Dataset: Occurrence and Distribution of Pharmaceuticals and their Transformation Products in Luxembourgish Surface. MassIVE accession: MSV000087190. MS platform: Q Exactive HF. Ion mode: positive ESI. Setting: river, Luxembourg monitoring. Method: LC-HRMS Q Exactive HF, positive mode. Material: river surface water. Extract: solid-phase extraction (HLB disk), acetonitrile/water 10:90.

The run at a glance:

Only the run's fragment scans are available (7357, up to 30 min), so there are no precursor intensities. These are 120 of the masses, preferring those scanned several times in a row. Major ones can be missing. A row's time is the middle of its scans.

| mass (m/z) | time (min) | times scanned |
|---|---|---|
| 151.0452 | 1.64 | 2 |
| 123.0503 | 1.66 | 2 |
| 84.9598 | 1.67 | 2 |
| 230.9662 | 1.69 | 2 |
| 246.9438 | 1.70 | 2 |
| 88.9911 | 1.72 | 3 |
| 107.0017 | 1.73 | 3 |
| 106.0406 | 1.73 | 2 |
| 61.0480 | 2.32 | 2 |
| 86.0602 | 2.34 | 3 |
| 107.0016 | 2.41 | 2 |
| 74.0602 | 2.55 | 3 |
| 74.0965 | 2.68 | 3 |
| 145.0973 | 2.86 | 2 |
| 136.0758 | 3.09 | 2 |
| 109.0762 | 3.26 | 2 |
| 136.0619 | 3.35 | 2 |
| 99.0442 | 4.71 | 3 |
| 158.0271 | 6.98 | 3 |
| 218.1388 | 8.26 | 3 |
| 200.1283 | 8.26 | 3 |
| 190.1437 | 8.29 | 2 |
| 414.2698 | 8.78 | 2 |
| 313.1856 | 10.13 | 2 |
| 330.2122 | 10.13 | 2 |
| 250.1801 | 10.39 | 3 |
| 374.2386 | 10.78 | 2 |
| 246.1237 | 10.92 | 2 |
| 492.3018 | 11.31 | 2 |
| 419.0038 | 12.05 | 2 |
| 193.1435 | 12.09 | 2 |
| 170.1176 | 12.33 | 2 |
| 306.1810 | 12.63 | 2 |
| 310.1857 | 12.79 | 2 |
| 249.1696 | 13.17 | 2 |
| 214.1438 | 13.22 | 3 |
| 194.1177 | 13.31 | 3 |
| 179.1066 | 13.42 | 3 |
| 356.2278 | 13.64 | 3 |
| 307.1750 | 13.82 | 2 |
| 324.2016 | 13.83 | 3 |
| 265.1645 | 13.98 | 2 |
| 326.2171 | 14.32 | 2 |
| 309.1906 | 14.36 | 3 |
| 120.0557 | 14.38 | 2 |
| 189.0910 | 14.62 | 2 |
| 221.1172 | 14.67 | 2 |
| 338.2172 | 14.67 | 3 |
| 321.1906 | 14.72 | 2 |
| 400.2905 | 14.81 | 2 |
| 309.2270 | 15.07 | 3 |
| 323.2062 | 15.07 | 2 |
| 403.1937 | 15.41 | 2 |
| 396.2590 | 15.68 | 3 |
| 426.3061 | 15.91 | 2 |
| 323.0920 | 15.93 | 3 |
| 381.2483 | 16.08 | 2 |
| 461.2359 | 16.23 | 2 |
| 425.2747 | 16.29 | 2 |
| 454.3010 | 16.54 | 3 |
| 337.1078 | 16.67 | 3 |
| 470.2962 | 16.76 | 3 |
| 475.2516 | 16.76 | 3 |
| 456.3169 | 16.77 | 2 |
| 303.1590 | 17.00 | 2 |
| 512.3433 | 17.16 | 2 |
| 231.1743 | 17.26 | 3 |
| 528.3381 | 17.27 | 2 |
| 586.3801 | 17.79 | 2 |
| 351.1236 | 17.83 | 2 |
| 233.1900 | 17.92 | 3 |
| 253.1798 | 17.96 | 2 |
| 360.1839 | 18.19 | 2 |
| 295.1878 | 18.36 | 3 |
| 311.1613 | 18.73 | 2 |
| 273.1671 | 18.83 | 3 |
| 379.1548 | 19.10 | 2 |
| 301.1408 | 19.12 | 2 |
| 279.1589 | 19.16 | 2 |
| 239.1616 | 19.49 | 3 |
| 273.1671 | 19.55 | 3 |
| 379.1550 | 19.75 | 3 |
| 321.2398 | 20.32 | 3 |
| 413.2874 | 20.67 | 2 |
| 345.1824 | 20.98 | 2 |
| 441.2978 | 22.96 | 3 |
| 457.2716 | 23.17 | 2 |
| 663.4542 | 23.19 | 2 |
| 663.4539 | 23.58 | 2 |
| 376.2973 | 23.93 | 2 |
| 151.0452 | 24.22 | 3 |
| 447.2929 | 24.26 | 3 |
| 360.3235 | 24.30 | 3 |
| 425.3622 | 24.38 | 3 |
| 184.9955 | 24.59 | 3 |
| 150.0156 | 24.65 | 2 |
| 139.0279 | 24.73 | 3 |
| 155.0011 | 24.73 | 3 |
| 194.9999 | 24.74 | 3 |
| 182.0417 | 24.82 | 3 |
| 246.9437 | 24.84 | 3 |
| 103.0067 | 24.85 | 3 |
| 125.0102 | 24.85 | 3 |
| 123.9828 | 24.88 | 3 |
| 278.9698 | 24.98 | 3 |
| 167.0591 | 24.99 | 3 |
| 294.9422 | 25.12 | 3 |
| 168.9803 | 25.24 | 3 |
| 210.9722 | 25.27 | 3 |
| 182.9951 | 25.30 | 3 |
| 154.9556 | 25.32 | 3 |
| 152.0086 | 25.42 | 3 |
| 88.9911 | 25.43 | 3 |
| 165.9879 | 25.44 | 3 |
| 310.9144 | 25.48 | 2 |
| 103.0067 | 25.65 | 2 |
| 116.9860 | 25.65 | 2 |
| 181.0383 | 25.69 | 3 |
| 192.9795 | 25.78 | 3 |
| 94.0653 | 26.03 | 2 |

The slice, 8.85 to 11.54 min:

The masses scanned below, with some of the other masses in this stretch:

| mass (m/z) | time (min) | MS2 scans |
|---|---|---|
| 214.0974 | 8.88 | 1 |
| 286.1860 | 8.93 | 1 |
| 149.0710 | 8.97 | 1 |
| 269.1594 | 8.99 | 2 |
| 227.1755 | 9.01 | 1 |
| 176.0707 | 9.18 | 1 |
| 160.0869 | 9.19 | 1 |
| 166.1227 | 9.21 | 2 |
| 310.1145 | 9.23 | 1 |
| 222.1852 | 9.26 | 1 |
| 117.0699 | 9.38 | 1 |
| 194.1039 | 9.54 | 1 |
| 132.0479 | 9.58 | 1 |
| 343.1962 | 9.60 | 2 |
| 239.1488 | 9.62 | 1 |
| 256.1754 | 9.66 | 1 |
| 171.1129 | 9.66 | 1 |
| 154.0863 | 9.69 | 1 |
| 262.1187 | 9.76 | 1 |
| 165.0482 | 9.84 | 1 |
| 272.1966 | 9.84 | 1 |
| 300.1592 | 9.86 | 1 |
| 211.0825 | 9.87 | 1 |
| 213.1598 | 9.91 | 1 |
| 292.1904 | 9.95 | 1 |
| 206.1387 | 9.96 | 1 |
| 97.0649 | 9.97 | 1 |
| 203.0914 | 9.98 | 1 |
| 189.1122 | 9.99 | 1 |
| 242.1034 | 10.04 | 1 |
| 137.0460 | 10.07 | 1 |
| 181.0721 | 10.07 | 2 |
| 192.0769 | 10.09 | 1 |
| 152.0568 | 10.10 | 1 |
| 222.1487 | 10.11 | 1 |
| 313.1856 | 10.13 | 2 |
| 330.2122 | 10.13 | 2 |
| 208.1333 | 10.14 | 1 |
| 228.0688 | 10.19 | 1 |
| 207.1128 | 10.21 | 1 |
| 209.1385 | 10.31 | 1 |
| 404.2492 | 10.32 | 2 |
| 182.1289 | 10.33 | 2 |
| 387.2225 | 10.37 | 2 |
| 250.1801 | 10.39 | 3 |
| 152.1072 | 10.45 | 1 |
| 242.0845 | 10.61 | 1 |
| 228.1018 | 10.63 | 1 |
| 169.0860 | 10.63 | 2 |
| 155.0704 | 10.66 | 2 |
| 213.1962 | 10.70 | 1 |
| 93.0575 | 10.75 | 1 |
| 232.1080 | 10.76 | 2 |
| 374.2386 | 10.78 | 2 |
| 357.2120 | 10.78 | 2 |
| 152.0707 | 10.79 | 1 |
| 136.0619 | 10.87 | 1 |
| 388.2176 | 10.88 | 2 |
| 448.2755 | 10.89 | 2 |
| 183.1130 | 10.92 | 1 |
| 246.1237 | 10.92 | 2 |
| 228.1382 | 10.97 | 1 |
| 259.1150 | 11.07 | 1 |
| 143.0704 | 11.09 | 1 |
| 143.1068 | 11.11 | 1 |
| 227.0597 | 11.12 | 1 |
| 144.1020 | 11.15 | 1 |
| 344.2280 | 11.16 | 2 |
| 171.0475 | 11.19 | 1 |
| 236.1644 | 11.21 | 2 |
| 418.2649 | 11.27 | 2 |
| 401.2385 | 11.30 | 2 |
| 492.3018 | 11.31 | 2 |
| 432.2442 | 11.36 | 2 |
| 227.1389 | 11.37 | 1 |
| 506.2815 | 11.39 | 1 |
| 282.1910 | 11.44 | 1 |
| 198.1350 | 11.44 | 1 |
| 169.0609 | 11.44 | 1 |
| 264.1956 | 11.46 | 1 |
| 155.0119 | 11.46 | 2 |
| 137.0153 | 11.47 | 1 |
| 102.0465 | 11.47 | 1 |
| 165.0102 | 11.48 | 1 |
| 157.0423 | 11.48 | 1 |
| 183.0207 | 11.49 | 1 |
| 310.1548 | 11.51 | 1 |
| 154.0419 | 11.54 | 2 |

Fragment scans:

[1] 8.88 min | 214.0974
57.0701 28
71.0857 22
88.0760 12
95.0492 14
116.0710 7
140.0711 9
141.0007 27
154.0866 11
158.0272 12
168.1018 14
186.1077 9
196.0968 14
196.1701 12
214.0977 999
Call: Low-mass fragments fit 88.0760 C4H10NO+, 71.0857 C5H11+, 57.0701 C4H9+.

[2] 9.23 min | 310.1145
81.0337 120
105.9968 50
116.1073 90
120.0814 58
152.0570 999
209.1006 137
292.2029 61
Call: Ion formula probably C12H16N5O5+. Estimated probability 0.73.
Peaks: 81.0337 C5H5O+; 120.0814 C8H10N+ (loss of C4H6N4O5); 152.0570 C5H6N5O+ (loss of C7H10O4)
Structure candidates for C12H15N5O5 [M+H]+, most likely first: Nc1nc2c(ncn2C2OC3(CO)COCC2C3O)c(=O)[nH]1 (0.11); 3'-o-acetyl-2'-deoxyguanosine, CC(=O)OC1CC(n2cnc3c(=O)[nH]c(N)nc32)OC1CO (0.04); C=CC1(O)C(O)C(CO)OC1n1cnc2c(=O)[nH]c(N)nc21 (0.04); other (0.81)

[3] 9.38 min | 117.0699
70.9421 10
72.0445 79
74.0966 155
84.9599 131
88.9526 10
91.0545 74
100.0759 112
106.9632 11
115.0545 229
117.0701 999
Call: Composition C9H9+; not identified further.

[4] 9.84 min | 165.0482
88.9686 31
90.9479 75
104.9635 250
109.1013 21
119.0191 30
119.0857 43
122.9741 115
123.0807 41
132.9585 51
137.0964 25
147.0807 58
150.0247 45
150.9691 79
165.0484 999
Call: No annotation.

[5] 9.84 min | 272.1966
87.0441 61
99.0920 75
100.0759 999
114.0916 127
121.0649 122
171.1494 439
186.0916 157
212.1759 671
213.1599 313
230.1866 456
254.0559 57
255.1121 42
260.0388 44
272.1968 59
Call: [M+H]+ of C13H25N3O3; best candidate, uncertain: N-[4-[3-acetamidopropyl(acetyl)amino]butyl]acetamide, CC(=O)NCCCCN(CCCNC(C)=O)C(C)=O. Estimated probability 0.53.
Peaks: 87.0441 C4H7O2+ (loss of C9H19N3O); 99.0920 C5H11N2+ (loss of C8H15NO3); 100.0759 C5H10NO+ (loss of C8H16N2O2); 114.0916 C6H12NO+ (loss of C7H14N2O2); 121.0649 C8H9O+; 171.1494 C9H19N2O+ (loss of C4H7NO2); 212.1759 C11H22N3O+ (loss of C2H4O2); 213.1599 C11H21N2O2+ (loss of C2H5NO); 230.1866 C11H24N3O2+ (loss of C2H2O); 272.1968 C13H26N3O3+ (precursor)
Structure candidates for C13H25N3O3 [M+H]+, most likely first: N-[4-[3-acetamidopropyl(acetyl)amino]butyl]acetamide, CC(=O)NCCCCN(CCCNC(C)=O)C(C)=O (0.53); other (0.47)

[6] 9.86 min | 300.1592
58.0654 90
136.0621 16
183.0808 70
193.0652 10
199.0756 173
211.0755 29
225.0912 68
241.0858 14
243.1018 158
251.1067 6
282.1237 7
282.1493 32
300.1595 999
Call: C18H22NO3+; most likely C18H21NO3 as [M+H]+. No structure assigned. Estimated probability 1.00.
Peaks: 58.0654 C3H8N+; 183.0808 C13H11O+ (loss of C5H11NO2); 199.0756 C13H11O2+ (loss of C5H11NO); 211.0755 C14H11O2+ (loss of C4H11NO); 225.0912 C15H13O2+ (loss of C3H9NO); 241.0858 C15H13O3+ (loss of C3H9N); 243.1018 C15H15O3+ (loss of C3H7N); 282.1493 C18H20NO2+ (loss of H2O); 300.1595 C18H22NO3+ (precursor)
Structure candidates for C18H21NO3 [M+H]+, most likely first: Codeine, COc1ccc2c3c1OC1C(O)C=CC4C(C2)N(C)CCC341 (0.27); COC1=CCC2C3Cc4ccc(O)c5c4C2(CCN3C)C1O5 (0.13); COc1ccc2c3c1OC1C(O)C=CC4C(C)N(C)C2CC341 (0.12); COc1cc2c(c3c1O3)CC1C3C=CC(O)CC23CCN1C (0.09); Pseudocodeine, COc1ccc2c3c1OC1C=CC(O)C4C(C2)N(C)CCC314 (0.08); other (0.31)

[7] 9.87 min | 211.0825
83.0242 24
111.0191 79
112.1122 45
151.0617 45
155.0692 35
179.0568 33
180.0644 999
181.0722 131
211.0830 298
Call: C8H11N4O3+; most likely C8H10N4O3 as [M+H]+. No structure assigned. Estimated probability 0.87. Likely class: Imidazopyrimidines.
Peaks: 111.0191 C4H3N2O2+ (loss of C4H8N2O); 151.0617 C6H7N4O+ (loss of C2H4O2); 180.0644 C7H8N4O2+•; 181.0722 C7H9N4O2+ (loss of CH2O); 211.0830 C8H11N4O3+ (precursor)
Structure candidates for C8H10N4O3 [M+H]+, most likely first: COn1c(=O)c2c(ncn2C)n(C)c1=O (in silico) (0.15); 1-methoxy-3,8-dimethyl-7H-purine-2,6-dione, COn1c(=O)c2[nH]c(C)nc2n(C)c1=O (0.07); 6-methoxy-1,4-dimethylpyrazolo[4,5-d]pyrimidine-5,7-dione, COn1c(=O)c2c(cnn2C)n(C)c1=O (0.05); other (0.73)

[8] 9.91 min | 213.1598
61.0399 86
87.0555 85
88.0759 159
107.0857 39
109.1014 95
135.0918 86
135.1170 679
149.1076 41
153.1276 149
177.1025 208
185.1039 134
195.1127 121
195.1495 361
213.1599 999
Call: C11H21N2O2+; most likely C11H20N2O2 as [M+H]+. No structure assigned. Estimated probability 0.70.
Peaks: 87.0555 C3H7N2O+ (loss of C8H14O); 88.0759 C4H10NO+ (loss of C7H11NO); 107.0857 C8H11+ (loss of C3H10N2O2); 109.1014 C8H13+ (loss of C3H8N2O2); 135.0918 C8H11N2+; 135.1170 C10H15+ (loss of CH6N2O2); 149.1076 C9H13N2+; 153.1276 C10H17O+ (loss of CH4N2O); 195.1495 C11H19N2O+ (loss of H2O); 213.1599 C11H21N2O2+ (precursor)

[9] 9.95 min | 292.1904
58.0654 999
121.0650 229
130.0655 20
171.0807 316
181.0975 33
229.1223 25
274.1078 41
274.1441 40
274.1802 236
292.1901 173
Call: Ion formula probably C17H26NO3+. Estimated probability 0.54. Likely class: Phenol ethers.
Peaks: 58.0654 C3H8N+; 121.0650 C8H9O+ (loss of C9H17NO2); 274.1802 C17H24NO2+ (loss of H2O); 292.1901 C17H26NO3+ (precursor)
Structure candidates for C17H25NO3 [M+H]+, most likely first: COc1ccc(C(CN(C)C)C2(O)CCC(=O)CC2)cc1 (0.10); COc1ccc(C(CN(C)C)C2(O)C=CCC(O)C2)cc1 (0.05); COc1ccc(C(CN(C)C)C2(O)CCCCC2=O)cc1 (0.04); other (0.81)

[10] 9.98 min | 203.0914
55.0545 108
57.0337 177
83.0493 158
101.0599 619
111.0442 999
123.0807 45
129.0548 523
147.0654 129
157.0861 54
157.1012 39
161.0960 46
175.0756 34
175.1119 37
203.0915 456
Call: Composition C9H15O5+; not identified further. Estimated probability 1.00.
Peaks: 55.0545 C4H7+ (loss of C5H8O5); 57.0337 C3H5O+ (loss of C6H10O4); 83.0493 C5H7O+ (loss of C4H8O4); 101.0599 C5H9O2+ (loss of C4H6O3); 111.0442 C6H7O2+ (loss of C3H8O3); 123.0807 C8H11O+ (loss of CH4O4); 129.0548 C6H9O3+ (loss of C3H6O2); 147.0654 C6H11O4+ (loss of C3H4O); 157.0861 C8H13O3+ (loss of CH2O2); 203.0915 C9H15O5+ (precursor)
Structure candidates, most likely first: 6-(2,3-dihydroxypropoxy)-6-oxohexanoic acid, O=C(O)CCCCC(=O)OCC(O)CO as [M+H-H2O]+ (0.09); 6-(oxiran-2-ylmethoxy)-6-oxohexanoic acid, O=C(O)CCCCC(=O)OCC1CO1 as [M+H]+ (0.03); O=C1CCCCC(=O)OCC(O)CO1 as [M+H]+ (in silico) (0.03); other (0.85)

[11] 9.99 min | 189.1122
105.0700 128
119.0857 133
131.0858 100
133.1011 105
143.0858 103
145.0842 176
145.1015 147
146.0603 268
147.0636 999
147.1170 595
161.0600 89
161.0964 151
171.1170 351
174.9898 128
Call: Not annotated.

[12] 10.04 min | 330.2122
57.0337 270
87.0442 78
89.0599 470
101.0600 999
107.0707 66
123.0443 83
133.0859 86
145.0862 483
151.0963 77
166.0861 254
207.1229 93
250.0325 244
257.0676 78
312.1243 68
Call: Composition C13H32NO8+; not identified further. Estimated probability 1.00. Likely class: Glycerolipids.
Peaks: 57.0337 C3H5O+; 87.0442 C4H7O2+; 89.0599 C4H9O2+; 101.0600 C5H9O2+; 107.0707 C4H11O3+; 123.0443 C7H7O2+; 133.0859 C6H13O3+; 145.0862 C7H13O3+; 151.0963 C6H15O4+ (loss of C7H17NO4); 166.0861 C9H12NO2+

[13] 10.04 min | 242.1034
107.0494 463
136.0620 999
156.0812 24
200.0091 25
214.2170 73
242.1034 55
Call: C12H12N5O+; most likely C12H11N5O as [M+H]+. No structure assigned. Estimated probability 0.97.
Peaks: 107.0494 C7H7O+ (loss of C5H5N5); 136.0620 C5H6N5+ (loss of C7H6O); 242.1034 C12H12N5O+ (precursor)

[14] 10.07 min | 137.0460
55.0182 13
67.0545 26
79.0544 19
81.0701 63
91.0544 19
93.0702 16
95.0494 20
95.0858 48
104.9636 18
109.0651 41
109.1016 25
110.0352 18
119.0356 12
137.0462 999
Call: Composition C5H5N4O+; not identified further.

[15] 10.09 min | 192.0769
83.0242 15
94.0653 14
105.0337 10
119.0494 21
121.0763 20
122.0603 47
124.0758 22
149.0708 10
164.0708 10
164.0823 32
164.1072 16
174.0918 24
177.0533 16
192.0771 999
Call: Composition C9H10N3O2+; not identified further. Estimated probability 0.94.
Peaks: 83.0242 C3H3N2O+ (loss of C6H7NO); 94.0653 C6H8N+ (loss of C3H2N2O2); 105.0337 C7H5O+ (loss of C2H5N3O); 119.0494 C8H7O+ (loss of CH3N3O); 121.0763 C7H9N2+ (loss of C2HNO2); 122.0603 C7H8NO+ (loss of C2H2N2O); 124.0758 C7H10NO+ (loss of C2N2O); 149.0708 C8H9N2O+ (loss of HNCO); 164.0823 C8H10N3O+ (loss of CO); 177.0533 C8H7N3O2+•; 192.0771 C9H10N3O2+ (precursor)

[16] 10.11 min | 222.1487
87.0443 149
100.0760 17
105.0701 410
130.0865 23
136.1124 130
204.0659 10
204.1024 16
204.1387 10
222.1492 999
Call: Composition C13H20NO2+; not identified further. Estimated probability 1.00.
Peaks: 87.0443 C4H7O2+ (loss of C9H13N); 100.0760 C5H10NO+ (loss of C8H10O); 105.0701 C8H9+ (loss of C5H11NO2); 130.0865 C6H12NO2+ (loss of C7H8); 136.1124 C9H14N+ (loss of C4H6O2); 222.1492 C13H20NO2+ (precursor)

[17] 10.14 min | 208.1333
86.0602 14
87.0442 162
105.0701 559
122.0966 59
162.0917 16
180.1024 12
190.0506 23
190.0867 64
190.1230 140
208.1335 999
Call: Composition C12H18NO2+; not identified further. Estimated probability 0.99. Likely class: Carboxylic acids and derivatives.
Peaks: 87.0442 C4H7O2+ (loss of C8H11N); 105.0701 C8H9+ (loss of C4H9NO2); 122.0966 C8H12N+ (loss of C4H6O2); 190.1230 C12H16NO+ (loss of H2O); 208.1335 C12H18NO2+ (precursor)

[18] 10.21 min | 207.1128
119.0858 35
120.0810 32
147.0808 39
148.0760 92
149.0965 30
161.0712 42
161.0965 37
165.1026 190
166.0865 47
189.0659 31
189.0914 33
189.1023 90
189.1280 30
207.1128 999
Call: C11H15N2O2+; most likely C11H14N2O2 as [M+H]+. No structure assigned. Estimated probability 0.92.
Peaks: 119.0858 C9H11+ (loss of C2H4N2O2); 120.0810 C8H10N+ (loss of C3H5NO2); 147.0808 C10H11O+ (loss of CH4N2O); 148.0760 C9H10NO+ (loss of C2H5NO); 149.0965 C10H13O+ (loss of CH2N2O); 161.0712 C9H9N2O+ (loss of C2H6O); 165.1026 C9H13N2O+ (loss of C2H2O); 166.0865 C9H12NO2+ (loss of C2H3N); 189.1023 C11H13N2O+ (loss of H2O); 207.1128 C11H15N2O2+ (precursor)

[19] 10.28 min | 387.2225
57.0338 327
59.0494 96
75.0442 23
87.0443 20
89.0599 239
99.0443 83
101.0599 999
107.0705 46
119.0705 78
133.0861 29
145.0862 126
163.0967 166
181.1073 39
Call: C16H35O10+; most likely C16H34O10 as [M+H]+. No structure assigned. Estimated probability 0.95.
Peaks: 57.0338 C3H5O+; 59.0494 C3H7O+; 89.0599 C4H9O2+; 99.0443 C5H7O2+; 101.0599 C5H9O2+; 107.0705 C4H11O3+; 119.0705 C5H11O3+; 145.0862 C7H13O3+; 163.0967 C7H15O4+
Structure candidates for C16H34O10 [M+H]+, most likely first: OCCOCCOCC(O)COCCOCC(O)COCCOCCO (in silico) (0.11); OCCOCC(COCCOCC(COCCO)OCCO)OCCO (0.05); other (0.84)

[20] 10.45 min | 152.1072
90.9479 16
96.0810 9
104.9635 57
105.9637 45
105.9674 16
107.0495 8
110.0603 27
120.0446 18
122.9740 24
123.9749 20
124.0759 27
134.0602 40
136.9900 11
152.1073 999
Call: C9H14NO+; most likely C9H13NO as [M+H]+. No structure assigned.

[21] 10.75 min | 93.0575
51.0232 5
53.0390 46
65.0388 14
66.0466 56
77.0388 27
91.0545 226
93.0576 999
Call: Precursor loses HCN to 66.0466. Low-mass fragments fit 77.0388 C6H5+, 65.0388 C5H5+, 53.0390 C4H5+.

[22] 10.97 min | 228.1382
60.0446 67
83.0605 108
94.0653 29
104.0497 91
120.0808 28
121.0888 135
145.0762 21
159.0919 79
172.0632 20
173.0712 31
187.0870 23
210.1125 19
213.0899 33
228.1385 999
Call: Composition C15H18NO+; not identified further.

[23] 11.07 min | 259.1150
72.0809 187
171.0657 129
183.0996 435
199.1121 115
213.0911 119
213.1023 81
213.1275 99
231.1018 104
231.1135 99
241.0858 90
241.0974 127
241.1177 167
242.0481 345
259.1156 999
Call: Low-mass fragments fit 72.0809 C4H10N+.

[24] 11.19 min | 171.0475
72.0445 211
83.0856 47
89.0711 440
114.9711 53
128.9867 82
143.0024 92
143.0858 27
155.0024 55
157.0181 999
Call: No confident match or formula.

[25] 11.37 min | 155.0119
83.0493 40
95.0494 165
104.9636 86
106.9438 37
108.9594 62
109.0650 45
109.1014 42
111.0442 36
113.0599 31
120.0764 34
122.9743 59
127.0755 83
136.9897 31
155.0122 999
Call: Ion formula probably C5H4ClN4+.

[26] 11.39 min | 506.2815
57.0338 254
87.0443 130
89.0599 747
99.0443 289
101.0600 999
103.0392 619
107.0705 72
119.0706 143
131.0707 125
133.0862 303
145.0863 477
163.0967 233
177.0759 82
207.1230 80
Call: Candidate ion formulas, none certain: C20H44NO13+ 0.20. Low-mass fragments fit 145.0863 C7H13O3+, 133.0862 C6H13O3+, 131.0707 C6H11O3+, 119.0706 C5H11O3+, 107.0705 C4H11O3+, 103.0392 C4H7O3+, 101.0600 C5H9O2+, 99.0443 C5H7O2+, 89.0599 C4H9O2+, 87.0443 C4H7O2+, 57.0338 C3H5O+. Often a marker: 133.0862 (polyethylene glycol unit), 89.0599 (polyethylene glycol unit); isomers are possible.

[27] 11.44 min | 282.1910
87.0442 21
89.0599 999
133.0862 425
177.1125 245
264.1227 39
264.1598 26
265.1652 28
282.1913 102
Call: [M+NH4]+ of C12H24O6, probably 18-Crown-6, C1COCCOCCOCCOCCOCCO1. Estimated probability 0.79. Likely class: Organooxygen compounds.
Peaks: 89.0599 C4H9O2+ (loss of C8H19NO4); 133.0862 C6H13O3+ (loss of C6H15NO3); 177.1125 C8H17O4+ (loss of C4H11NO2); 282.1913 C12H28NO6+ (precursor)
Structure candidates for C12H24O6 [M+NH4]+, most likely first: 18-Crown-6, C1COCCOCCOCCOCCOCCO1 (0.79); other (0.21)

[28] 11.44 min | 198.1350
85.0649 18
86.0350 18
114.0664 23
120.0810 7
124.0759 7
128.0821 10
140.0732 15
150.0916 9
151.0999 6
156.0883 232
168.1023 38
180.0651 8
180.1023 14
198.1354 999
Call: [M+H]+ of C8H15N5O, probably Atrazine-2-hydroxy, CCNc1nc(O)nc(NC(C)C)n1. Estimated probability 0.77. Likely class: Triazines.
Peaks: 85.0649 C5H9O+ (loss of C3H7N5); 114.0664 C4H8N3O+ (loss of C4H8N2); 128.0821 C5H10N3O+ (loss of C3H6N2); 156.0883 C5H10N5O+ (loss of C3H6); 198.1354 C8H16N5O+ (precursor)
Structure candidates for C8H15N5O [M+H]+, most likely first: Atrazine-2-hydroxy, CCNc1nc(O)nc(NC(C)C)n1 (0.77); other (0.23)

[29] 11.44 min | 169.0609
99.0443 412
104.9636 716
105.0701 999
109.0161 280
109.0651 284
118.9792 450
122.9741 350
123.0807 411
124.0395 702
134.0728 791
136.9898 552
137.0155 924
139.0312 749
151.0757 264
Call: Precursor loses CH3NO to 124.0395. Low-mass fragments fit 124.0395 C6H6NO2+, 105.0701 C8H9+, 99.0443 C5H7O2+.

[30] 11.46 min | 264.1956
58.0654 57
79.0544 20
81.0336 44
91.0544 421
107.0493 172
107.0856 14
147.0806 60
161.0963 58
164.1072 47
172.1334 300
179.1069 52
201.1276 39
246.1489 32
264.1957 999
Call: C16H26NO2+; most likely C16H26NO2 as [M]+. No structure assigned. Estimated probability 0.84. Likely class: Benzene and substituted derivatives.
Peaks: 58.0654 C3H8N+; 79.0544 C6H7+ (loss of C10H19NO2); 81.0336 C5H5O+ (loss of C11H21NO); 91.0544 C7H7+ (loss of C9H19NO2); 107.0493 C7H7O+ (loss of C9H19NO); 147.0806 C10H11O+ (loss of C6H15NO); 161.0963 C11H13O+ (loss of C5H13NO); 164.1072 C10H14NO+ (loss of C6H12O); 172.1334 C9H18NO2+ (loss of C7H8); 179.1069 C11H15O2+ (loss of C5H11N); 201.1276 C14H17O+; 264.1957 C16H26NO2+ (precursor)
Structure candidates for C16H26NO2 [M]+, most likely first: C[N+](C)(CCCCCCC(=O)O)Cc1ccccc1 (in silico) (0.14); other (0.86)

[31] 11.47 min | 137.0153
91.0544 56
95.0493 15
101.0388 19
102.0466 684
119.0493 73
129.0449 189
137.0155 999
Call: Ion formula probably C8H6Cl+. Estimated probability 0.50.
Peaks: 102.0466 C8H6+•; 137.0155 C8H6Cl+ (precursor)

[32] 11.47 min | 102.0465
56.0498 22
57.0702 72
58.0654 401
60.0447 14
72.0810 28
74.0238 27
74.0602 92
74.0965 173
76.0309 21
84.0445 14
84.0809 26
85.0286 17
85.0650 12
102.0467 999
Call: Unknown.

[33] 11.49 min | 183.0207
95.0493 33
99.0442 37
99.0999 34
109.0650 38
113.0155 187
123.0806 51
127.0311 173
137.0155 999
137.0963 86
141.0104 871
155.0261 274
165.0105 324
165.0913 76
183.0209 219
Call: C9H8ClO2+; most likely C9H7ClO2 as [M+H]+. No structure assigned. Estimated probability 0.72.
Peaks: 113.0155 C6H6Cl+ (loss of C3H2O2); 127.0311 C7H8Cl+ (loss of C2O2); 137.0155 C8H6Cl+ (loss of CH2O2); 141.0104 C7H6ClO+ (loss of C2H2O); 155.0261 C8H8ClO+ (loss of CO); 165.0105 C9H6ClO+ (loss of H2O); 183.0209 C9H8ClO2+ (precursor)

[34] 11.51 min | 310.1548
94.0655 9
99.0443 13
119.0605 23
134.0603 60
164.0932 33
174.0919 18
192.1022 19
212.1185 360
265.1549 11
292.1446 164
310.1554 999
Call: C18H20N3O2+; most likely C18H19N3O2 as [M+H]+. No structure assigned. Estimated probability 0.94. Likely class: Benzene and substituted derivatives.
Peaks: 119.0605 C7H7N2+ (loss of C11H13NO2); 134.0603 C8H8NO+ (loss of C10H12N2O); 174.0919 C11H12NO+ (loss of C7H8N2O); 192.1022 C11H14NO2+ (loss of C7H6N2); 212.1185 C13H14N3+ (loss of C5H6O2); 292.1446 C18H18N3O+ (loss of H2O); 310.1554 C18H20N3O2+ (precursor)
Structure candidates for C18H19N3O2 [M+H]+, most likely first: CC(=O)CCC(=O)NC(=Nc1ccccc1)Nc1ccccc1 (in silico) (0.16); other (0.84)

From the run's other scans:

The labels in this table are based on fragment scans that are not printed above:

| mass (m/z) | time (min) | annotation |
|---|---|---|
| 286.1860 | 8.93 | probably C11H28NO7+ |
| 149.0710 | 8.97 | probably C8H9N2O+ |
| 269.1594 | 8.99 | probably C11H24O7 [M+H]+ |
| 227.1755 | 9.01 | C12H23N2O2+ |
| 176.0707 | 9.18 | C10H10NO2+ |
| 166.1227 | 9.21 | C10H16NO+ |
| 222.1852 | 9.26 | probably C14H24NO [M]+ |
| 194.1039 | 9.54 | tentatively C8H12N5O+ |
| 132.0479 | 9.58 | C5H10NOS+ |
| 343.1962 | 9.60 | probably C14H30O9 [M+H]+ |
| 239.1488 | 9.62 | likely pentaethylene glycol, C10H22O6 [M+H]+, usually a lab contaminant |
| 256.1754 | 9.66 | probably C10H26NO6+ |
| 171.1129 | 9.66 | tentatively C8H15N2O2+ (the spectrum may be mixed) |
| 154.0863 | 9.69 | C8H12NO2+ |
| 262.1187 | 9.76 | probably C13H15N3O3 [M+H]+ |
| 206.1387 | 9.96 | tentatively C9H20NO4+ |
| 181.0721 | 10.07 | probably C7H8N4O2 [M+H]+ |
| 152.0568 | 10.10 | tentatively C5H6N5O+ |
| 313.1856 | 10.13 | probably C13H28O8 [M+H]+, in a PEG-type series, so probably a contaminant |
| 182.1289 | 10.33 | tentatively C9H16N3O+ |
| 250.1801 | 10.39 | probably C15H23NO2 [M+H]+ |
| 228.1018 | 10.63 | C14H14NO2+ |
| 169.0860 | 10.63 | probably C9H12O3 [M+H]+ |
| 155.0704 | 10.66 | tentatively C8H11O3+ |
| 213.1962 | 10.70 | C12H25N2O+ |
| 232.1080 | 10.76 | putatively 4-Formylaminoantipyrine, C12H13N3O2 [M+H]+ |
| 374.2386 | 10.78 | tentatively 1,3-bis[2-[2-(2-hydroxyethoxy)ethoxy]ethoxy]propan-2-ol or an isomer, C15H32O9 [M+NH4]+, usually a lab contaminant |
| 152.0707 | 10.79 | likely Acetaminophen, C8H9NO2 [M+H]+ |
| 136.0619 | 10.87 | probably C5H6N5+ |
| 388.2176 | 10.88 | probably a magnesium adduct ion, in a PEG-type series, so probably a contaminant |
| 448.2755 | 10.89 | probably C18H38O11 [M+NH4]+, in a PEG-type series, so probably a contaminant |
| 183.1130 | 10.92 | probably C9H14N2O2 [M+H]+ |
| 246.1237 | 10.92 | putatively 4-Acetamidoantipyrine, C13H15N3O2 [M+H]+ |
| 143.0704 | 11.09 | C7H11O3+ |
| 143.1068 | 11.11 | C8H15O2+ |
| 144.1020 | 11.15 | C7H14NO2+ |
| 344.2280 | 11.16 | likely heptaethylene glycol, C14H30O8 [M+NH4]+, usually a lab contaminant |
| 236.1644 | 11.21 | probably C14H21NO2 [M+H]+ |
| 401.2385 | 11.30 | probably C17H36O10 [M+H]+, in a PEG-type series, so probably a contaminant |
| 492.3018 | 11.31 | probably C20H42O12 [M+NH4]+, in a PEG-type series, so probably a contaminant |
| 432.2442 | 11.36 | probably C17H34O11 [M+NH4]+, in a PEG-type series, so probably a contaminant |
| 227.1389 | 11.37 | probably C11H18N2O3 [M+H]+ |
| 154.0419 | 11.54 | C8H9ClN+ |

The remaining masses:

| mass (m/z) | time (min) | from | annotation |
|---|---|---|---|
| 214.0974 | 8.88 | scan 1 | no label |
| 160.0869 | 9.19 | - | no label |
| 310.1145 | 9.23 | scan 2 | tentatively C12H16N5O5+ |
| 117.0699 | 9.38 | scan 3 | probably C9H9+ |
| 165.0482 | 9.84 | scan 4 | no label |
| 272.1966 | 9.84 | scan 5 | tentatively N-[4-[3-acetamidopropyl(acetyl)amino]butyl]acetamide, C13H25N3O3 [M+H]+ |
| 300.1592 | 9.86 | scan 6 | probably C18H21NO3 [M+H]+ |
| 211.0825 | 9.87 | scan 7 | probably C8H10N4O3 [M+H]+ |
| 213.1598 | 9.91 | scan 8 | probably C11H20N2O2 [M+H]+ |
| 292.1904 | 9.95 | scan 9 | tentatively C17H26NO3+ |
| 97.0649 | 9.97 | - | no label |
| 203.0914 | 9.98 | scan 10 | C9H15O5+ |
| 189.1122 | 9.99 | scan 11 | no label |
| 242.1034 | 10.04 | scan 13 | probably C12H11N5O [M+H]+ |
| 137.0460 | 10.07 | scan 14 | probably C5H5N4O+ |
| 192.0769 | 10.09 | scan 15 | C9H10N3O2+ |
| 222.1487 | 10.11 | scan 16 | C13H20NO2+ |
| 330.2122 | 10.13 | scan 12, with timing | probably [M+NH4]+ of the molecule that gives 313.1856 (C13H28O8), in a PEG-type series, so probably a contaminant |
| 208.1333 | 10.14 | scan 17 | C12H18NO2+ |
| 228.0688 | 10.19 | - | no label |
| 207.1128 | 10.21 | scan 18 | probably C11H14N2O2 [M+H]+ |
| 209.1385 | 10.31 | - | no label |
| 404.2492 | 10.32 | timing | probably [M+NH4]+ of the molecule that gives 387.2225 (C16H34O10) |
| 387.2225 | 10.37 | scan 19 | probably C16H34O10 [M+H]+ |
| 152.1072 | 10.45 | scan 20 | probably C9H13NO [M+H]+ |
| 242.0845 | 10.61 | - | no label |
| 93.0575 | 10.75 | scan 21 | no label |
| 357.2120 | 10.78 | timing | probably [M+H]+ of the molecule that gives 374.2386 (C15H32O9), usually a lab contaminant |
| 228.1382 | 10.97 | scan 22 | probably C15H18NO+ |
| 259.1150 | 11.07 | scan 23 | no label |
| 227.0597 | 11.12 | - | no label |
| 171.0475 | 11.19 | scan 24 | no label |
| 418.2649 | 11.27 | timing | probably [M+NH4]+ of the molecule that gives 401.2385 (C17H36O10), in a PEG-type series, so probably a contaminant |
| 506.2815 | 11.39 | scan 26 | no label |
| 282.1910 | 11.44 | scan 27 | likely 18-Crown-6, C12H24O6 [M+NH4]+, usually a lab contaminant |
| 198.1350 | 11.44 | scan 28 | likely Atrazine-2-hydroxy, C8H15N5O [M+H]+ |
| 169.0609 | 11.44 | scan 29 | no label |
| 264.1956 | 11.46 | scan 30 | probably C16H26NO2 [M]+ |
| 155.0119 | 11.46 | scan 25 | tentatively C5H4ClN4+ |
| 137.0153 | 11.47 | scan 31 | tentatively C8H6Cl+ |
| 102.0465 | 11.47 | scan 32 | no label |
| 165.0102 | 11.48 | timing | probably [M+H-H2O]+ of the molecule that gives 183.0207 (C9H7ClO2) |
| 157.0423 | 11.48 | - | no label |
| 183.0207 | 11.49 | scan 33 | probably C9H7ClO2 [M+H]+ |
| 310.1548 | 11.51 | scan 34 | probably C18H19N3O2 [M+H]+ |

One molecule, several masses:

- At 10.13 min, 2 masses probably come from one molecule, C13H28O8, in a PEG-type series, so probably a contaminant: 313.1856 [M+H]+ and 330.2122 [M+NH4]+.
- At 10.37 min, 2 masses probably come from one molecule, C16H34O10: 387.2225 [M+H]+ and 404.2492 [M+NH4]+.
- At 10.78 min, 2 masses probably come from one molecule, tentatively 1,3-bis[2-[2-(2-hydroxyethoxy)ethoxy]ethoxy]propan-2-ol or an isomer (C15H32O9), usually a lab contaminant: 374.2386 [M+NH4]+ and 357.2120 [M+H]+.
- At 11.30 min, 2 masses probably come from one molecule, C17H36O10, in a PEG-type series, so probably a contaminant: 401.2385 [M+H]+ and 418.2649 [M+NH4]+.
- At 11.49 min, 2 masses probably come from one molecule, C9H7ClO2: 183.0207 [M+H]+ and 165.0102 [M+H-H2O]+.